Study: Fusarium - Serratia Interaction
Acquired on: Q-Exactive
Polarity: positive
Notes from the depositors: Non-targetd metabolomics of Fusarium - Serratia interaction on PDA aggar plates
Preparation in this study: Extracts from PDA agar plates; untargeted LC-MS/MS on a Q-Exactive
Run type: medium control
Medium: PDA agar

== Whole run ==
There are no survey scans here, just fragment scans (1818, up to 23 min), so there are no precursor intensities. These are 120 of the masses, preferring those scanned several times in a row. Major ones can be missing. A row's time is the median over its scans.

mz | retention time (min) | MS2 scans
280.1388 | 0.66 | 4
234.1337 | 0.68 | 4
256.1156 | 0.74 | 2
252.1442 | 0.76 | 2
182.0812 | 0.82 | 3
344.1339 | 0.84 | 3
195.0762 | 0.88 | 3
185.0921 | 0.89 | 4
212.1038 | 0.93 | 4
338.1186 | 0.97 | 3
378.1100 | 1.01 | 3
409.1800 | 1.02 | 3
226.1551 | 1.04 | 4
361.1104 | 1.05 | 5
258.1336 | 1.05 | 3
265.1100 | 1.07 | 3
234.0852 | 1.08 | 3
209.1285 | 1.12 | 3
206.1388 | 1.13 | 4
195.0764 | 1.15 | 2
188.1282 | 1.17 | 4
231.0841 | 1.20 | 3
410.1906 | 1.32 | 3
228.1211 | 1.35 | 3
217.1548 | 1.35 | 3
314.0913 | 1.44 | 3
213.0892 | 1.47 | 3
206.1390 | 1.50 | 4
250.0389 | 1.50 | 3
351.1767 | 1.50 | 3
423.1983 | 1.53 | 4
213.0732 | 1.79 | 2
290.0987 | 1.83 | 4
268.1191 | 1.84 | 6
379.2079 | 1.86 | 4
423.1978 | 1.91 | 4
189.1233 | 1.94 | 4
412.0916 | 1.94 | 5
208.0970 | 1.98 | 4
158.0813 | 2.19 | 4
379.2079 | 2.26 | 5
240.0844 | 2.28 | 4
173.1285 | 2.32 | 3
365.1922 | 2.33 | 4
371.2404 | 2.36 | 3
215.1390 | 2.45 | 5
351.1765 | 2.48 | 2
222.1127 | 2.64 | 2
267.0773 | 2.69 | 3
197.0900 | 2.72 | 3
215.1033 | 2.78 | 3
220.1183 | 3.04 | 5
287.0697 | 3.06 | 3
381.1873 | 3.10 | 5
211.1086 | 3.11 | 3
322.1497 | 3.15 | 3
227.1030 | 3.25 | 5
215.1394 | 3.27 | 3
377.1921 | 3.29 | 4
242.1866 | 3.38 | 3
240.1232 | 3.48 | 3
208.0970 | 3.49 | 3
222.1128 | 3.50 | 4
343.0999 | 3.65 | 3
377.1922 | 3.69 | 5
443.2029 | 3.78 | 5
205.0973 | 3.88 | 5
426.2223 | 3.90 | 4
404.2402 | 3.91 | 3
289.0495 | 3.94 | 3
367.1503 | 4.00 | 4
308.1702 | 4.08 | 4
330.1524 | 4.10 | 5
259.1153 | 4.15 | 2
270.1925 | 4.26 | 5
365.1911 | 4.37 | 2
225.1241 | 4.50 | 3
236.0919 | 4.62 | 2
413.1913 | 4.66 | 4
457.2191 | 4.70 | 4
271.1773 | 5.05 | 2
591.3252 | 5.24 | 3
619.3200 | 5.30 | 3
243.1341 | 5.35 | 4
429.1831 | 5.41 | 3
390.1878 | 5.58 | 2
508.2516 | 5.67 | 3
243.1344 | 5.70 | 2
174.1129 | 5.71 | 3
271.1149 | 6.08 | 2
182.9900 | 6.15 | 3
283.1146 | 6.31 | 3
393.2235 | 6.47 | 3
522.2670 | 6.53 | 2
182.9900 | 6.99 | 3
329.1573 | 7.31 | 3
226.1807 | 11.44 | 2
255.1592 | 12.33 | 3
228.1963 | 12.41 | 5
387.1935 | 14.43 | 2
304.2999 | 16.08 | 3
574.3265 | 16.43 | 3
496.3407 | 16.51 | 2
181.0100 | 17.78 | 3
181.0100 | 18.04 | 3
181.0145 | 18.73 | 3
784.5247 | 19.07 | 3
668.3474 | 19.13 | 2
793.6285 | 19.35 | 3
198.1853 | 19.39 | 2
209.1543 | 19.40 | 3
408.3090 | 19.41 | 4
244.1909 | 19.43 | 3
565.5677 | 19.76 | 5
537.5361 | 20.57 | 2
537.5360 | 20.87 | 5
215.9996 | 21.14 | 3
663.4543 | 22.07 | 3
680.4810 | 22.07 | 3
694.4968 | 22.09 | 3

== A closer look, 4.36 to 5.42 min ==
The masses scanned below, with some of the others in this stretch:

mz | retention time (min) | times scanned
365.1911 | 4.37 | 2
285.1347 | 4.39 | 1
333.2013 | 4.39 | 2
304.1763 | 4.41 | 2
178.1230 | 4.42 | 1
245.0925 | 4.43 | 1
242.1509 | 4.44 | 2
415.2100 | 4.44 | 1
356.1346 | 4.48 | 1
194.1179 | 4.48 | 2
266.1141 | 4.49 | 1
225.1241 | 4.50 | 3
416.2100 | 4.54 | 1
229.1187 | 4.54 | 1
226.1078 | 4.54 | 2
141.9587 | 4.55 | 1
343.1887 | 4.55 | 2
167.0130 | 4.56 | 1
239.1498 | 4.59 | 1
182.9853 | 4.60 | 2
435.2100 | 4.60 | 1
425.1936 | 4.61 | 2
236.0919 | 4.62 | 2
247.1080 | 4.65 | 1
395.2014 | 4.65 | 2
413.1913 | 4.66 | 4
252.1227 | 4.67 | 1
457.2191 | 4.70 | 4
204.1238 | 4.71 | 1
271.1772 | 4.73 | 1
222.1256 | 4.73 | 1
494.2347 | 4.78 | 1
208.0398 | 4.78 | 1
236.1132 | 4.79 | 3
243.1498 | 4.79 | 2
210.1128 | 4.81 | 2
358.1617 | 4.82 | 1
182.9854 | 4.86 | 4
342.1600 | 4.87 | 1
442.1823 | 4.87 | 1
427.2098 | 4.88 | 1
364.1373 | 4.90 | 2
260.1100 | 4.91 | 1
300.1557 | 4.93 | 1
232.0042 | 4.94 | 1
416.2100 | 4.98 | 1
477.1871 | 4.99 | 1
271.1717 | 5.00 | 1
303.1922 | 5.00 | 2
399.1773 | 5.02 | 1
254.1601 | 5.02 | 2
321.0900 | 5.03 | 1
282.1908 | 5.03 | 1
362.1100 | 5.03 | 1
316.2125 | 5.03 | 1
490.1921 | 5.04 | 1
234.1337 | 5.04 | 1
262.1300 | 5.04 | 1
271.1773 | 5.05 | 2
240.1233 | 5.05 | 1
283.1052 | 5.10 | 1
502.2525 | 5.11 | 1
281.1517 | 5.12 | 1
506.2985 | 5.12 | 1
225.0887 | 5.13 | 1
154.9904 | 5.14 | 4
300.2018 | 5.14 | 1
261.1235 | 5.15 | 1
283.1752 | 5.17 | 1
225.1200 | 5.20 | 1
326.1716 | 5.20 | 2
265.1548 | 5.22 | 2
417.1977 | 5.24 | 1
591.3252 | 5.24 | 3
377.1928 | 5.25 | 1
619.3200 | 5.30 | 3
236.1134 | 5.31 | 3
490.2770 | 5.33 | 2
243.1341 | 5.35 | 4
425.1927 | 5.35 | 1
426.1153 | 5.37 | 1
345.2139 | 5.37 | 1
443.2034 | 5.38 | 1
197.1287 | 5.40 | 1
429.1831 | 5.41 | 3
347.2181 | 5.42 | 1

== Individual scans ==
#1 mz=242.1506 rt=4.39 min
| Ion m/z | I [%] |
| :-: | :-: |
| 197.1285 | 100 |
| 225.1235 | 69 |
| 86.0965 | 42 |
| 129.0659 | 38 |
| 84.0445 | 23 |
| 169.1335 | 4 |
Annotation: [M+H]+ of C11H19N3O3; a weak lead is CC(C)CC1NC(=O)C(CCC(N)=O)NC1=O or something close to it. Class: Carboxylic acids and derivatives.
Fragment ions:
  m/z 225.1235 C11H17N2O3+
  m/z 197.1285 C10H17N2O2+
  m/z 169.1335 C9H17N2O+
  m/z 129.0659 C5H9N2O2+
  m/z 86.0965 C5H12N+
  m/z 84.0445 C4H6NO+

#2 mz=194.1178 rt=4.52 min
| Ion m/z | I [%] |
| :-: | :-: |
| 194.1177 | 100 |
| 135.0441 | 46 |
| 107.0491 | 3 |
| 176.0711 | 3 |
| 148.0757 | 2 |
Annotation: [M]+ of C11H16NO2; a weak lead is (4-carboxyphenyl)methyl-trimethylazanium, C[N+](C)(C)Cc1ccc(C(=O)O)cc1 or something close to it.
Structure candidates for C11H16NO2 [M]+, most likely first:
  (4-carboxyphenyl)methyl-trimethylazanium, C[N+](C)(C)Cc1ccc(C(=O)O)cc1 (0.33)
  (3-carboxyphenyl)methyl-trimethylazanium, C[N+](C)(C)Cc1cccc(C(=O)O)c1 (0.06)
  other (0.61)
Fragment ions:
  m/z 194.1177 C11H16NO2+ precursor
  m/z 148.0757 C9H10NO+
  m/z 135.0441 C8H7O2+
  m/z 107.0491 C7H7O+

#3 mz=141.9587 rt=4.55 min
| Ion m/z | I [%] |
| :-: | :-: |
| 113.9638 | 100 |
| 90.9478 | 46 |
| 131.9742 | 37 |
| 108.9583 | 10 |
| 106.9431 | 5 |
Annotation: Likely inorganic or metal-containing ion.

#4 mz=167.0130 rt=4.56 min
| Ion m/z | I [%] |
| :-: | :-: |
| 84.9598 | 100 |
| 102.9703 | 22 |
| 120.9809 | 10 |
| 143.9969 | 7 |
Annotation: Likely inorganic or metal-containing ion.

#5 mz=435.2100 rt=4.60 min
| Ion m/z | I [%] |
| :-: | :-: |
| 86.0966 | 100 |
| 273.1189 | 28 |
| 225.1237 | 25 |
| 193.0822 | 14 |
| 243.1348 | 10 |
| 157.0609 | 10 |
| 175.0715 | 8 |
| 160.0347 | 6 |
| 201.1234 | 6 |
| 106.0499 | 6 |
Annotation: Small ions: 157.0609 C6H9N2O3+, 106.0499 C3H8NO3+, 86.0966 C5H12N+. Commonly read as 86.0966 (leucine or isoleucine immonium), though other structures fit. Formula candidates: C17H31N4O9+, score 0.09.

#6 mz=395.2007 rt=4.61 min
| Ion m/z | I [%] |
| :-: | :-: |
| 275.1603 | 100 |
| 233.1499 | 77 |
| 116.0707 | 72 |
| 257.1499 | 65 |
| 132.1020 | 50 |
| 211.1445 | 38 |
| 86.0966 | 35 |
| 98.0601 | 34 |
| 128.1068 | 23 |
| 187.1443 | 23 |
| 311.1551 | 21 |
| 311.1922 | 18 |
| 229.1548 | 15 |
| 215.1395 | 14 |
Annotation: Small ions: 132.1020 C6H14NO2+, 116.0707 C5H10NO2+, 98.0601 C5H8NO+, 86.0966 C5H12N+. Commonly read as 86.0966 (leucine or isoleucine immonium), though other structures fit.

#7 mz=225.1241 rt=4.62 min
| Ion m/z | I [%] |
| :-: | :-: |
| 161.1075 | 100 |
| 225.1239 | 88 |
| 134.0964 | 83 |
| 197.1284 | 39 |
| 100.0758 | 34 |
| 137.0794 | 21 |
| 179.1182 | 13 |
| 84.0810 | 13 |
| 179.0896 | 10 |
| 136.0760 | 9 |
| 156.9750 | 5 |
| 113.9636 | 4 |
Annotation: This mass peaks at the same time as that of scan 1, and together they fit one molecule, C11H19N3O3, as [M+H]+ there and [M+H-NH3]+ here. The ion is then C11H17N2O3+.
Structure candidates for C11H16N2O3 [M+H]+, most likely first:
  2-amino-6-(2-formylpyrrol-1-yl)hexanoic acid, NC(CCCCn1cccc1C=O)C(=O)O (0.52)
  other (0.48)
Fragment ions:
  m/z 225.1239 C11H17N2O3+ precursor
  m/z 197.1284 C10H17N2O2+
  m/z 179.1182 C10H15N2O+
  m/z 161.1075 C10H13N2+
  m/z 136.0760 C8H10NO+
  m/z 134.0964 C9H12N+
  m/z 100.0758 C5H10NO+
  m/z 84.0810 C5H10N+

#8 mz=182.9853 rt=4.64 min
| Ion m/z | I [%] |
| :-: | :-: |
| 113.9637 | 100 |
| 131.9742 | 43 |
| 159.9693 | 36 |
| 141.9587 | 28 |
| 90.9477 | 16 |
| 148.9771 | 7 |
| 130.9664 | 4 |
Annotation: Reads as iron adduct ion (FeC5H7N2O2+).

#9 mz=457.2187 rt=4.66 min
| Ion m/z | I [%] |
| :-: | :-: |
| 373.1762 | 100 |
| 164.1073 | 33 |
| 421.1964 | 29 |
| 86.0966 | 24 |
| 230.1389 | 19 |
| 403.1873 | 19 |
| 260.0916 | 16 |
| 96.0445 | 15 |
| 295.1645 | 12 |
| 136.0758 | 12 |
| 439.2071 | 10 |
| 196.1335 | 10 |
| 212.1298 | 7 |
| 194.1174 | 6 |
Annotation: Ion C21H33N2O9+, likely [M+H]+ of C21H32N2O9; structure open. Class: Carboxylic acids and derivatives.
Fragment ions:
  m/z 439.2071 C21H31N2O8+
  m/z 421.1964 C21H29N2O7+
  m/z 403.1873 C21H27N2O6+
  m/z 373.1762 C20H25N2O5+
  m/z 295.1645 C15H23N2O4+
  m/z 230.1389 C11H20NO4+
  m/z 196.1335 C11H18NO2+
  m/z 194.1174 C11H16NO2+
  m/z 164.1073 C10H14NO+
  m/z 136.0758 C8H10NO+
  m/z 96.0445 C5H6NO+
  m/z 86.0966 C5H12N+

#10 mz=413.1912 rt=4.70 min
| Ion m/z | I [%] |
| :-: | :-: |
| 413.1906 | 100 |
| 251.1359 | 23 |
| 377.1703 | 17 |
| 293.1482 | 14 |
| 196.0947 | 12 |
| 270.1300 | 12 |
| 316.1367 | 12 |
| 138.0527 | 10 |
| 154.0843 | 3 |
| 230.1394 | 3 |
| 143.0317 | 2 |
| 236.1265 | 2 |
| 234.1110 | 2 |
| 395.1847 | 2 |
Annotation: Ion formula probably C17H30N2NaO8+.
Fragment ions:
  m/z 413.1906 C17H30N2NaO8+ precursor
  m/z 316.1367 C12H23NNaO7+
  m/z 270.1300 C11H21NNaO5+
  m/z 251.1359 C11H20N2NaO3+
  m/z 236.1265 C11H19NNaO3+
  m/z 234.1110 C11H17NNaO3+
  m/z 230.1394 C11H20NO4+
  m/z 196.0947 C8H15NNaO3+
  m/z 154.0843 C6H13NNaO2+
  m/z 143.0317 C4H8NaO4+
  m/z 138.0527 C5H9NNaO2+

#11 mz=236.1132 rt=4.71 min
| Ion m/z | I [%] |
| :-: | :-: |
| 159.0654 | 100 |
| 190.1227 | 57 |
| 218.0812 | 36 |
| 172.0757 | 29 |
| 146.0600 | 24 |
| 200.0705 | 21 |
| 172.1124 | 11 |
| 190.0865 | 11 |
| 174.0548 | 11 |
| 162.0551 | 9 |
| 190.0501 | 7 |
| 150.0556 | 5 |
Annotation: Ion formula probably C9H18NO6+.

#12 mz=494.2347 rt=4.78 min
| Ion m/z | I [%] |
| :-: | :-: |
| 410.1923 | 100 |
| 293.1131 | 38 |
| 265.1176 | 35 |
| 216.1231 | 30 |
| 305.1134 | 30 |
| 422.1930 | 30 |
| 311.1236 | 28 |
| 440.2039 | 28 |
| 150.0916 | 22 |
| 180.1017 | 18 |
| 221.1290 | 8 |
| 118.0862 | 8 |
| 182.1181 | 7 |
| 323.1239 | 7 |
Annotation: Ion formula probably C20H36N3O11+. A better scan would help confirm this.
Fragment ions:
  m/z 440.2039 C20H30N3O8+
  m/z 422.1930 C20H28N3O7+
  m/z 410.1923 C19H28N3O7+
  m/z 265.1176 C13H17N2O4+
  m/z 221.1290 C12H17N2O2+
  m/z 216.1231 C10H18NO4+
  m/z 182.1181 C10H16NO2+
  m/z 180.1017 C10H14NO2+
  m/z 150.0916 C9H12NO+
  m/z 118.0862 C5H12NO2+

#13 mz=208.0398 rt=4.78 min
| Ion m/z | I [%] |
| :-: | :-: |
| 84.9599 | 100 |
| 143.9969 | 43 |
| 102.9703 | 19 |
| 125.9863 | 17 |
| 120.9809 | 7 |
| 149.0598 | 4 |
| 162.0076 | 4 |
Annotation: Reads as calcium adduct ion (CaC7H10N3O2+).

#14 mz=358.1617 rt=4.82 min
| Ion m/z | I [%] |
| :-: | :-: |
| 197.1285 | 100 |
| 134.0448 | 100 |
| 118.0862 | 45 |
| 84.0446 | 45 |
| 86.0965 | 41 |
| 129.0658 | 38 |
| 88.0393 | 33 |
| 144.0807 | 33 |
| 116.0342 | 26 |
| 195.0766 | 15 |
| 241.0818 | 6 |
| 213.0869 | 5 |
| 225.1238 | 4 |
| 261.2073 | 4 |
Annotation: Ion C15H24N3O7+, likely [M+H]+ of C15H23N3O7; structure open.
Structure candidates, most likely first:
  CC(C)CC(NC(=O)C1CCC(=O)N1)C(=O)NC(CC(=O)O)C(=O)O as [M+H]+ (in silico) (0.16)
  Glu-Leu-Asp, CC(C)CC(NC(=O)C(N)CCC(=O)O)C(=O)NC(CC(=O)O)C(=O)O as [M+H-H2O]+ (0.04)
  other (0.80)
Fragment ions:
  m/z 241.0818 C10H13N2O5+
  m/z 225.1238 C11H17N2O3+
  m/z 213.0869 C9H13N2O4+
  m/z 197.1285 C10H17N2O2+
  m/z 195.0766 C9H11N2O3+
  m/z 144.0807 C10H10N+
  m/z 134.0448 C4H8NO4+
  m/z 129.0658 C5H9N2O2+
  m/z 118.0862 C5H12NO2+
  m/z 116.0342 C4H6NO3+
  m/z 88.0393 C3H6NO2+
  m/z 86.0965 C5H12N+
  m/z 84.0446 C4H6NO+

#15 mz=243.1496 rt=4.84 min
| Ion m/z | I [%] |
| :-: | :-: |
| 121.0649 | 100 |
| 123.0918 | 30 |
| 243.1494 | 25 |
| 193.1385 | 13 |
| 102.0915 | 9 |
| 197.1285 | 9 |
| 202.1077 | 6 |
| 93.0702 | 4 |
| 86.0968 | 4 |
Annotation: Ion C15H19N2O+, likely [M+H]+ of C15H18N2O; structure open.
Fragment ions:
  m/z 243.1494 C15H19N2O+ precursor
  m/z 123.0918 C7H11N2+
  m/z 121.0649 C8H9O+
  m/z 102.0915 C5H12NO+
  m/z 93.0702 C7H9+
  m/z 86.0968 C5H12N+

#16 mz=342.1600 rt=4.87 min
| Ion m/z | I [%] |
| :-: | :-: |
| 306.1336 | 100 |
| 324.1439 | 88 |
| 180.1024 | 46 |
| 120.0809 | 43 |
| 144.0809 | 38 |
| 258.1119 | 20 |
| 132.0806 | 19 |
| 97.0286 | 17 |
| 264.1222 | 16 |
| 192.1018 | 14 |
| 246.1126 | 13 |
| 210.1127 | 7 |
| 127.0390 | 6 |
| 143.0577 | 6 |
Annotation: Small ions: 144.0809 C10H10N+, 132.0806 C9H10N+, 127.0390 C6H7O3+, 120.0809 C8H10N+, 97.0286 C5H5O2+. Commonly read as 120.0809 (phenylalanine immonium), though other structures fit.

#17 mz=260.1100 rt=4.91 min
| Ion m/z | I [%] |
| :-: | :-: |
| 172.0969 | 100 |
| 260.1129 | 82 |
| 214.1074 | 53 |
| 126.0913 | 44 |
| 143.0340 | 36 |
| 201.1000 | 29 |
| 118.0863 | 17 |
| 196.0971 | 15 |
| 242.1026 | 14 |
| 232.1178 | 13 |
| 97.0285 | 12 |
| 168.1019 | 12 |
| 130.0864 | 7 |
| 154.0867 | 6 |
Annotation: Small ions: 130.0864 C6H12NO2+, 118.0863 C5H12NO2+.

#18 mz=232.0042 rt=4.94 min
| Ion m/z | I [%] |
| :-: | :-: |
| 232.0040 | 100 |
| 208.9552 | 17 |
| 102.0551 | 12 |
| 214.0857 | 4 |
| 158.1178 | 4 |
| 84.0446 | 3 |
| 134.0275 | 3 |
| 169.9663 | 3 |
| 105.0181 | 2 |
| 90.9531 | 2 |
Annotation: Mass differences fit H3PO4 to 134.0275. Small ions: 84.0446 C4H6NO+. Commonly read as 84.0446 (glutamate or glutamine fragment), though other structures fit.

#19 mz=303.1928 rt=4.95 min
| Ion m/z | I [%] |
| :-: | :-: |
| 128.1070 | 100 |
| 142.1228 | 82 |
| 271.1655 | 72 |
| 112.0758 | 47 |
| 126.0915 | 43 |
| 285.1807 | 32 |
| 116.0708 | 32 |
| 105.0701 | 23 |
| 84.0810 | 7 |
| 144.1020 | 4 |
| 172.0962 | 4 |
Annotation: Ion C14H27N2O5+, likely [M+H]+ of C14H26N2O5; structure open.
Fragment ions:
  m/z 285.1807 C14H25N2O4+
  m/z 271.1655 C13H23N2O4+
  m/z 172.0962 C8H14NO3+
  m/z 144.1020 C7H14NO2+
  m/z 142.1228 C8H16NO+
  m/z 128.1070 C7H14NO+
  m/z 126.0915 C7H12NO+
  m/z 116.0708 C5H10NO2+
  m/z 112.0758 C6H10NO+
  m/z 105.0701 C8H9+
  m/z 84.0810 C5H10N+

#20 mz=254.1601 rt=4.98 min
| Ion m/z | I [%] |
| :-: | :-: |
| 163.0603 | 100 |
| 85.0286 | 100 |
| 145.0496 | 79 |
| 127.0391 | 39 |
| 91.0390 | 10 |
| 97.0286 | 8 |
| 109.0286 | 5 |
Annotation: Ion C10H24NO6+, likely [M+NH4]+ of C10H20O6; structure open. Much of the strong signal is not assigned to this ion.

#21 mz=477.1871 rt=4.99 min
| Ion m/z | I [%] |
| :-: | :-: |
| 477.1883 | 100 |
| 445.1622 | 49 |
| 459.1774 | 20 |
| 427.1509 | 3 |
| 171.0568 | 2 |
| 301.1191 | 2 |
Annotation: Mass differences fit H2O to 459.1774, CH4O to 445.1622. Formula candidates: C23H29N2O9+, score 0.83; C21H34O10P+, score 0.12. If right, neutral C23H28N2O9, [M+H]+. If C23H29N2O9+: peaks explained: 459.1774 C23H27N2O8+, 445.1622 C22H25N2O8+, 427.1509 C22H23N2O7+, 301.1191 C16H17N2O4+.

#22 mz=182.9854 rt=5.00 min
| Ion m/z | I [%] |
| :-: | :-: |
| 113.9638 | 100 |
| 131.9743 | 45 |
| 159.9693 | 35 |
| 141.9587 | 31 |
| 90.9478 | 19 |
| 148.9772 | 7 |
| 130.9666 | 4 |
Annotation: Likely inorganic or metal-containing ion.

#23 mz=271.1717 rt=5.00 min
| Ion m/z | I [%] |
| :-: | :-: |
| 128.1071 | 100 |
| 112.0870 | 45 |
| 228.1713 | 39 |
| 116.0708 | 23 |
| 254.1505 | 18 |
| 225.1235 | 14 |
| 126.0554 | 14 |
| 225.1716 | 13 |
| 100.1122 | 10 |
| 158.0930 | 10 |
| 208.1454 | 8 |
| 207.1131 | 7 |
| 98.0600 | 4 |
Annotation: Small ions: 112.0870 C5H10N3+.

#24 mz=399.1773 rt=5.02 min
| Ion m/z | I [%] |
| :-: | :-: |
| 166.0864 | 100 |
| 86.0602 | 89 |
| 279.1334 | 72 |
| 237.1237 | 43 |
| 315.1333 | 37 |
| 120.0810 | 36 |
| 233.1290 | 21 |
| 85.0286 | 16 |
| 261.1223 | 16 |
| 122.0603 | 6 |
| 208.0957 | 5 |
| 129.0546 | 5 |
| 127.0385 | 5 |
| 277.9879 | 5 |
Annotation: Mass differences fit C6H10O5 to 237.1237. Small ions: 129.0546 C6H9O3+, 122.0603 C7H8NO+, 120.0810 C8H10N+, 86.0602 C4H8NO+, 85.0286 C4H5O2+. Commonly read as 120.0810 (phenylalanine immonium), though other structures fit. Formula candidates: C18H27N2O8+, score 0.30; C19H31N2O3S2+, score 0.09.

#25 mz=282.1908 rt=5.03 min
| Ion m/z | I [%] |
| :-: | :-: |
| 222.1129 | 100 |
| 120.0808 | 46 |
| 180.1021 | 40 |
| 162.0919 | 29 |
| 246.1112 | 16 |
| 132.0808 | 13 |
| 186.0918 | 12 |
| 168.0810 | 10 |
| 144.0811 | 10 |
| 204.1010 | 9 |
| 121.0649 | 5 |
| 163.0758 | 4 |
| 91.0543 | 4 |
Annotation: Ion formula probably C12H28NO6+. This ion alone may not settle the call. Much of the strong signal is not assigned to this ion.

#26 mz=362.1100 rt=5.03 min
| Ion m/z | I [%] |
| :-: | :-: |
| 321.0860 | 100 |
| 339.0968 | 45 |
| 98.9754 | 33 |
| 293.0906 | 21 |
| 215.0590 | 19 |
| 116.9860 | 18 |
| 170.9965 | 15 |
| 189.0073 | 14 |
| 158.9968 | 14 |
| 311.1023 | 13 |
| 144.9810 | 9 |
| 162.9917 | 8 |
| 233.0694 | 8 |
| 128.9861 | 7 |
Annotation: Likely metal adduct ion.

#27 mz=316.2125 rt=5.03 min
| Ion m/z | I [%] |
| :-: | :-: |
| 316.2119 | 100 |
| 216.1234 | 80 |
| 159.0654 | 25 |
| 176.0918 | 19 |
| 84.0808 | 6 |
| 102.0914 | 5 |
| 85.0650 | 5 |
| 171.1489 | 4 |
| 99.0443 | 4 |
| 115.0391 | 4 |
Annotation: Tentatively COC(=O)CCC(=O)OCCN1C(C)(C)CC(O)CC1(C)C (C16H29NO5, [M+H]+).
Structure candidates for C16H29NO5 [M+H]+, most likely first:
  COC(=O)CCC(=O)OCCN1C(C)(C)CC(O)CC1(C)C (0.65)
  C=C(CC(=O)OC)OOCCN1C(C)(C)CC(O)CC1(C)C (0.06)
  COC(=O)CCC(=O)OCCN1C(C)(C)CCC(O)C1(C)C (0.03)
  other (0.26)
Fragment ions:
  m/z 316.2119 C16H30NO5+ precursor
  m/z 216.1234 C10H18NO4+
  m/z 176.0918 C7H14NO4+
  m/z 159.0654 C7H11O4+
  m/z 115.0391 C5H7O3+
  m/z 102.0914 C5H12NO+
  m/z 99.0443 C5H7O2+
  m/z 85.0650 C5H9O+
  m/z 84.0808 C5H10N+

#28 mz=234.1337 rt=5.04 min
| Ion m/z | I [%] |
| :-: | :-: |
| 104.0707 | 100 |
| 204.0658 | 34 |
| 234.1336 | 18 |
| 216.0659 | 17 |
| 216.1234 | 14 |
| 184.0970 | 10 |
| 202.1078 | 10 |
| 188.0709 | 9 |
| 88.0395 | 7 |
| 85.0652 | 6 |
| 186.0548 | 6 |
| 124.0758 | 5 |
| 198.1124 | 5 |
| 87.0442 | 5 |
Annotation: Tentatively Methyl pantothenate, COC(=O)CCNC(=O)C(O)C(C)(C)CO (C10H19NO5, [M+H]+). Class: Carboxylic acids and derivatives.
Structure candidates for C10H19NO5 [M+H]+, most likely first:
  Methyl pantothenate, COC(=O)CCNC(=O)C(O)C(C)(C)CO (0.61)
  other (0.39)
Fragment ions:
  m/z 234.1336 C10H20NO5+ precursor
  m/z 216.1234 C10H18NO4+
  m/z 202.1078 C9H16NO4+
  m/z 198.1124 C10H16NO3+
  m/z 184.0970 C9H14NO3+
  m/z 124.0758 C7H10NO+
  m/z 104.0707 C4H10NO2+
  m/z 88.0395 C3H6NO2+
  m/z 87.0442 C4H7O2+
  m/z 85.0652 C5H9O+

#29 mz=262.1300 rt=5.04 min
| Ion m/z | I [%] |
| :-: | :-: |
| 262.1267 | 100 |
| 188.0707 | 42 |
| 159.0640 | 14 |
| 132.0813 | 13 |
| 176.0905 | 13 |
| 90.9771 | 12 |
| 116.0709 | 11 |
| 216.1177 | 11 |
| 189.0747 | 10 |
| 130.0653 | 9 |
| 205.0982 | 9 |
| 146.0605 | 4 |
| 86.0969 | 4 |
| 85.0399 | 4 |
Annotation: Mass differences fit C6H10O4 to 116.0709. Small ions: 132.0813 C9H10N+, 130.0653 C9H8N+, 116.0709 C5H10NO2+, 86.0969 C5H12N+, 85.0399 C3H5N2O+. Commonly read as 130.0653 (indole methylene), though other structures fit.

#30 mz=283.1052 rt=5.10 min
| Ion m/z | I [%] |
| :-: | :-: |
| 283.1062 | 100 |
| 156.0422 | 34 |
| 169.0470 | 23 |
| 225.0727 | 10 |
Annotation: Ion formula probably C14H16N2NaO3+.
Fragment ions:
  m/z 283.1062 C14H16N2NaO3+ precursor
  m/z 156.0422 C8H7NNaO+

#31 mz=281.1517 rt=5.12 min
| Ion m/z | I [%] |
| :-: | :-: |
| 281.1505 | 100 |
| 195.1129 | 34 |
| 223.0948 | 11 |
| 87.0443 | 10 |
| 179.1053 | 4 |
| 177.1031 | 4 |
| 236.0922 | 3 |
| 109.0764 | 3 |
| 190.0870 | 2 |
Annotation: Small ions: 109.0764 C6H9N2+, 87.0443 C4H7O2+.

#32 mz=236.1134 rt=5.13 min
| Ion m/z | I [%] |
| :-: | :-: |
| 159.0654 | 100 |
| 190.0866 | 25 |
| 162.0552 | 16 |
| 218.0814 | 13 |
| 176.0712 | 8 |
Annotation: Tentatively triacetin, CC(=O)OCC(COC(C)=O)OC(C)=O (C9H14O6, [M+NH4]+).
Structure candidates for C9H14O6 [M+NH4]+, most likely first:
  triacetin, CC(=O)OCC(COC(C)=O)OC(C)=O (0.60)
  other (0.40)
Fragment ions:
  m/z 159.0654 C7H11O4+

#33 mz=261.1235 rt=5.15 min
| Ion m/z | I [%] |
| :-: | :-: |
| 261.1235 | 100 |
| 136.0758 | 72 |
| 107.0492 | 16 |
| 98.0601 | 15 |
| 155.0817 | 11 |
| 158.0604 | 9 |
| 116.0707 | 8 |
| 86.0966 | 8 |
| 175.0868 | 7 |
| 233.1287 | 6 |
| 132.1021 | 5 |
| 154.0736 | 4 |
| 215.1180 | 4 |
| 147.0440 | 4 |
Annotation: Formula C14H16N2O3, ion [M+H]+. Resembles cyclo(tyrosyl-prolyl) (O=C1C(Cc2ccc(O)cc2)N=C(O)C2CCCN12) but not peak for peak; possibly an isomer. (Organic acids and derivatives > Carboxylic acids and derivatives).
Fragment ions:
  m/z 261.1235 C14H17N2O3+ precursor
  m/z 233.1287 C13H17N2O2+
  m/z 155.0817 C7H11N2O2+
  m/z 147.0440 C9H7O2+
  m/z 136.0758 C8H10NO+
  m/z 107.0492 C7H7O+
  m/z 98.0601 C5H8NO+

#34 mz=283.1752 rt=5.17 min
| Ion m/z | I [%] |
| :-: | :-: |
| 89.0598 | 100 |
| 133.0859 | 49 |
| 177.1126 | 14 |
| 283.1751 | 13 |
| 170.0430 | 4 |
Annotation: [M+H]+ of C12H26O7, probably Hexaethylene glycol, OCCOCCOCCOCCOCCOCCO. Class: Organooxygen compounds.
Structure candidates for C12H26O7 [M+H]+, most likely first:
  Hexaethylene glycol, OCCOCCOCCOCCOCCOCCO (0.83)
  other (0.17)
Fragment ions:
  m/z 283.1751 C12H27O7+ precursor
  m/z 177.1126 C8H17O4+ (piece *CCOCCOCCOCCO)
  m/z 133.0859 C6H13O3+ (piece *CCOCCOCCO)
  m/z 89.0598 C4H9O2+ (piece *CCOCCO)

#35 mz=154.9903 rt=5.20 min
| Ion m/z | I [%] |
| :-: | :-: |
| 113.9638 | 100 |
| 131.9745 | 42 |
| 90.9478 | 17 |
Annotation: Likely inorganic or metal-containing ion.

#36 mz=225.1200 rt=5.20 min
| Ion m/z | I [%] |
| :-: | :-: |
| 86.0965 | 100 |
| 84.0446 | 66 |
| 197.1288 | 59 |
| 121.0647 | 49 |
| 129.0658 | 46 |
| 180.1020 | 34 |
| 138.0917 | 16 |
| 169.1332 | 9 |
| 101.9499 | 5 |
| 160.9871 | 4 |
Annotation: Small ions: 129.0658 C5H9N2O2+, 86.0965 C5H12N+, 84.0446 C4H6NO+. Commonly read as 86.0965 (leucine or isoleucine immonium), 84.0446 (glutamate or glutamine fragment), though other structures fit.

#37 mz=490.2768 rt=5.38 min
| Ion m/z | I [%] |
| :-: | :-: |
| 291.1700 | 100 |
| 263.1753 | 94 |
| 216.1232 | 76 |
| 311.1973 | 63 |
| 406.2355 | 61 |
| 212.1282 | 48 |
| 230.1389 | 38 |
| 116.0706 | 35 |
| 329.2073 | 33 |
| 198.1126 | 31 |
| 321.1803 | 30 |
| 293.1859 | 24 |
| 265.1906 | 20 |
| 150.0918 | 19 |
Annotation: Ion C22H40N3O9+, likely [M+H]+ of C22H39N3O9; structure open. Class: Carboxylic acids and derivatives.
Fragment ions:
  m/z 406.2355 C21H32N3O5+
  m/z 329.2073 C16H29N2O5+
  m/z 311.1973 C16H27N2O4+
  m/z 293.1859 C16H25N2O3+
  m/z 265.1906 C15H25N2O2+
  m/z 263.1753 C15H23N2O2+
  m/z 230.1389 C11H20NO4+
  m/z 216.1232 C10H18NO4+
  m/z 212.1282 C11H18NO3+
  m/z 198.1126 C10H16NO3+
  m/z 150.0918 C9H12NO+
  m/z 116.0706 C5H10NO2+

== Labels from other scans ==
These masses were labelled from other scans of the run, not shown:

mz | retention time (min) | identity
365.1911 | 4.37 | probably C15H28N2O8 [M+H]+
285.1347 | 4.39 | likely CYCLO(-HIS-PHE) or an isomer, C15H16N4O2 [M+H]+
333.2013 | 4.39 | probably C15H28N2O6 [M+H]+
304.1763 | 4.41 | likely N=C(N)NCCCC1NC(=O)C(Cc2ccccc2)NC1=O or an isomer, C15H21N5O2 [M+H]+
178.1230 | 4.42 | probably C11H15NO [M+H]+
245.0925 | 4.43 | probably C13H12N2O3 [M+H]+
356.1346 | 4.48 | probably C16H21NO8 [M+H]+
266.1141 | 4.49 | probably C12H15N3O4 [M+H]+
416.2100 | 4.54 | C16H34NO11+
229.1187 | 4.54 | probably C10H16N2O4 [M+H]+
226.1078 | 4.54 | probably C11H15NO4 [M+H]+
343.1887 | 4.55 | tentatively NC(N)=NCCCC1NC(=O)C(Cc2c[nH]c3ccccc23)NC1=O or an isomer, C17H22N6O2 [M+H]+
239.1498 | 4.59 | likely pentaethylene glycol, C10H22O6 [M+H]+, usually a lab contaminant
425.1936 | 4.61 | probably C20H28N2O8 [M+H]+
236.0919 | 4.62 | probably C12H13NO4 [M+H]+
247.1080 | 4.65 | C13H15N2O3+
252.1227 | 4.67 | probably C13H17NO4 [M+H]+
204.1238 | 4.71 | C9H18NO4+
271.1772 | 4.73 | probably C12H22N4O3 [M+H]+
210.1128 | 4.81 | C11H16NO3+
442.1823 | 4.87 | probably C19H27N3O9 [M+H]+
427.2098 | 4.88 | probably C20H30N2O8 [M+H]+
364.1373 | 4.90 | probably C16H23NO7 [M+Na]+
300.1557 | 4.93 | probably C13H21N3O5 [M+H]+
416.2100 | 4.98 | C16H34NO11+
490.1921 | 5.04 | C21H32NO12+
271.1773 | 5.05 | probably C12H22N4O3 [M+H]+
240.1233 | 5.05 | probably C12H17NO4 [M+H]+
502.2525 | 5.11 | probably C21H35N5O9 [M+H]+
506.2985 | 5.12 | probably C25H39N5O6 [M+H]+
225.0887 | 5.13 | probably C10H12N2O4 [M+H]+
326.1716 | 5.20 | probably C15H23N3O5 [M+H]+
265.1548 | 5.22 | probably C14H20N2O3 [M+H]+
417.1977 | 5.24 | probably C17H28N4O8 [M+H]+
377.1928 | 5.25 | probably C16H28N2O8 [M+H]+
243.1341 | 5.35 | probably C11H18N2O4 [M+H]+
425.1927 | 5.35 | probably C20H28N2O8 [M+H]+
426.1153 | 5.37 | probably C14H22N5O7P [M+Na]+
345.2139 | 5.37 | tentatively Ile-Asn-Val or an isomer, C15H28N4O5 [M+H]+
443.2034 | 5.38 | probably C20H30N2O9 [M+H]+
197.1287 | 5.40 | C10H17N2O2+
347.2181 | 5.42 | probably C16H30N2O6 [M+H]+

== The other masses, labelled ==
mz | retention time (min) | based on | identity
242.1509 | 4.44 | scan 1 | tentatively CC(C)CC1NC(=O)C(CCC(N)=O)NC1=O or an isomer, C11H19N3O3 [M+H]+
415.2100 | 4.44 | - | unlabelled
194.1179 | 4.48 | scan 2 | tentatively (4-carboxyphenyl)methyl-trimethylazanium or an isomer, C11H16NO2 [M]+, usually a lab contaminant
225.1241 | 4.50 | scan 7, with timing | probably [M+H-NH3]+ of the molecule that gives 242.1509 (tentatively CC(C)CC1NC(=O)C(CCC(N)=O)NC1=O or an isomer)
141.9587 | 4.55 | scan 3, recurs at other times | probably an inorganic or metal-containing ion (perhaps background, or a peak's tail)
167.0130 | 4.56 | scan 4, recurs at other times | probably an inorganic or metal-containing ion (perhaps background, or a peak's tail)
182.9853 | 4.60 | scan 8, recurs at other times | probably an iron adduct ion (perhaps background, or a peak's tail)
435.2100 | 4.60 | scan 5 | unlabelled
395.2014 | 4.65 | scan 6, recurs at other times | unlabelled (perhaps background, or a peak's tail)
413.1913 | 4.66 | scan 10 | tentatively C17H30N2NaO8+
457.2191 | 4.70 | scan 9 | probably C21H32N2O9 [M+H]+
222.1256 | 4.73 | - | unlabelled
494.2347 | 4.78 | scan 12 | tentatively C20H36N3O11+
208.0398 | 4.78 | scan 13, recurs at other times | probably a calcium adduct ion (perhaps background, or a peak's tail)
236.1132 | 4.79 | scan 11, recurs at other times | tentatively C9H18NO6+ (perhaps background, or a peak's tail)
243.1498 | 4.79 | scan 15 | probably C15H18N2O [M+H]+
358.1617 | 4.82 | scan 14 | probably C15H23N3O7 [M+H]+
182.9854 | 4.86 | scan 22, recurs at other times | probably an inorganic or metal-containing ion (perhaps background, or a peak's tail)
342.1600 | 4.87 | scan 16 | unlabelled
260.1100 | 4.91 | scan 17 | unlabelled
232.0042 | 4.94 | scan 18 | unlabelled
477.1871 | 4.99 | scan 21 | unlabelled
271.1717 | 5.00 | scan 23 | unlabelled
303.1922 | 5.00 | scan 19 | probably C14H26N2O5 [M+H]+
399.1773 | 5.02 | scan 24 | unlabelled
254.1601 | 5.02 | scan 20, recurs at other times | probably C10H20O6 [M+NH4]+ (the spectrum may be mixed) (perhaps background, or a peak's tail)
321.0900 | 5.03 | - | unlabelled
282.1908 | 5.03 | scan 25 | tentatively C12H28NO6+ (the spectrum may be mixed)
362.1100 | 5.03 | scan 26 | probably a metal adduct ion
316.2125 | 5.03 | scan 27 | tentatively COC(=O)CCC(=O)OCCN1C(C)(C)CC(O)CC1(C)C, C16H29NO5 [M+H]+, usually a lab contaminant
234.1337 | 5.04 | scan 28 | tentatively Methyl pantothenate, C10H19NO5 [M+H]+
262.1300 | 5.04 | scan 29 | unlabelled
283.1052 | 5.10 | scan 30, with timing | probably [M+Na]+ of the molecule that gives 261.1235 (tentatively cyclo(tyrosyl-prolyl) or an isomer)
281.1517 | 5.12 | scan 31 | unlabelled
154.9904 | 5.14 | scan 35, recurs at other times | probably an inorganic or metal-containing ion (perhaps background, or a peak's tail)
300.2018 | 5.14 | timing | probably [M+NH4]+ of the molecule that gives 283.1752 (likely Hexaethylene glycol), usually a lab contaminant
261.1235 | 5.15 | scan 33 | tentatively cyclo(tyrosyl-prolyl) or an isomer, C14H16N2O3 [M+H]+
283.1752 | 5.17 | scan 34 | likely Hexaethylene glycol, C12H26O7 [M+H]+, usually a lab contaminant
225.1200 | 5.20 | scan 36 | unlabelled
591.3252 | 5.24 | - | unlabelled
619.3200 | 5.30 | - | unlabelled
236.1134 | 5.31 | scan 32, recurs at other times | tentatively triacetin, C9H14O6 [M+NH4]+ (perhaps background, or a peak's tail)
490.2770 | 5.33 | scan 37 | probably C22H39N3O9 [M+H]+
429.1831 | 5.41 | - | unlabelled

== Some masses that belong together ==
- At 4.44 min, 2 masses probably come from one molecule, tentatively CC(C)CC1NC(=O)C(CCC(N)=O)NC1=O or an isomer (C11H19N3O3): 242.1509 [M+H]+ and 225.1241 [M+H-NH3]+.
- At 5.15 min, 2 masses probably come from one molecule, tentatively cyclo(tyrosyl-prolyl) or an isomer (C14H16N2O3): 261.1235 [M+H]+ and 283.1052 [M+Na]+.
- At 5.17 min, 2 masses probably come from one molecule, likely Hexaethylene glycol (C12H26O7), usually a lab contaminant: 283.1752 [M+H]+ and 300.2018 [M+NH4]+.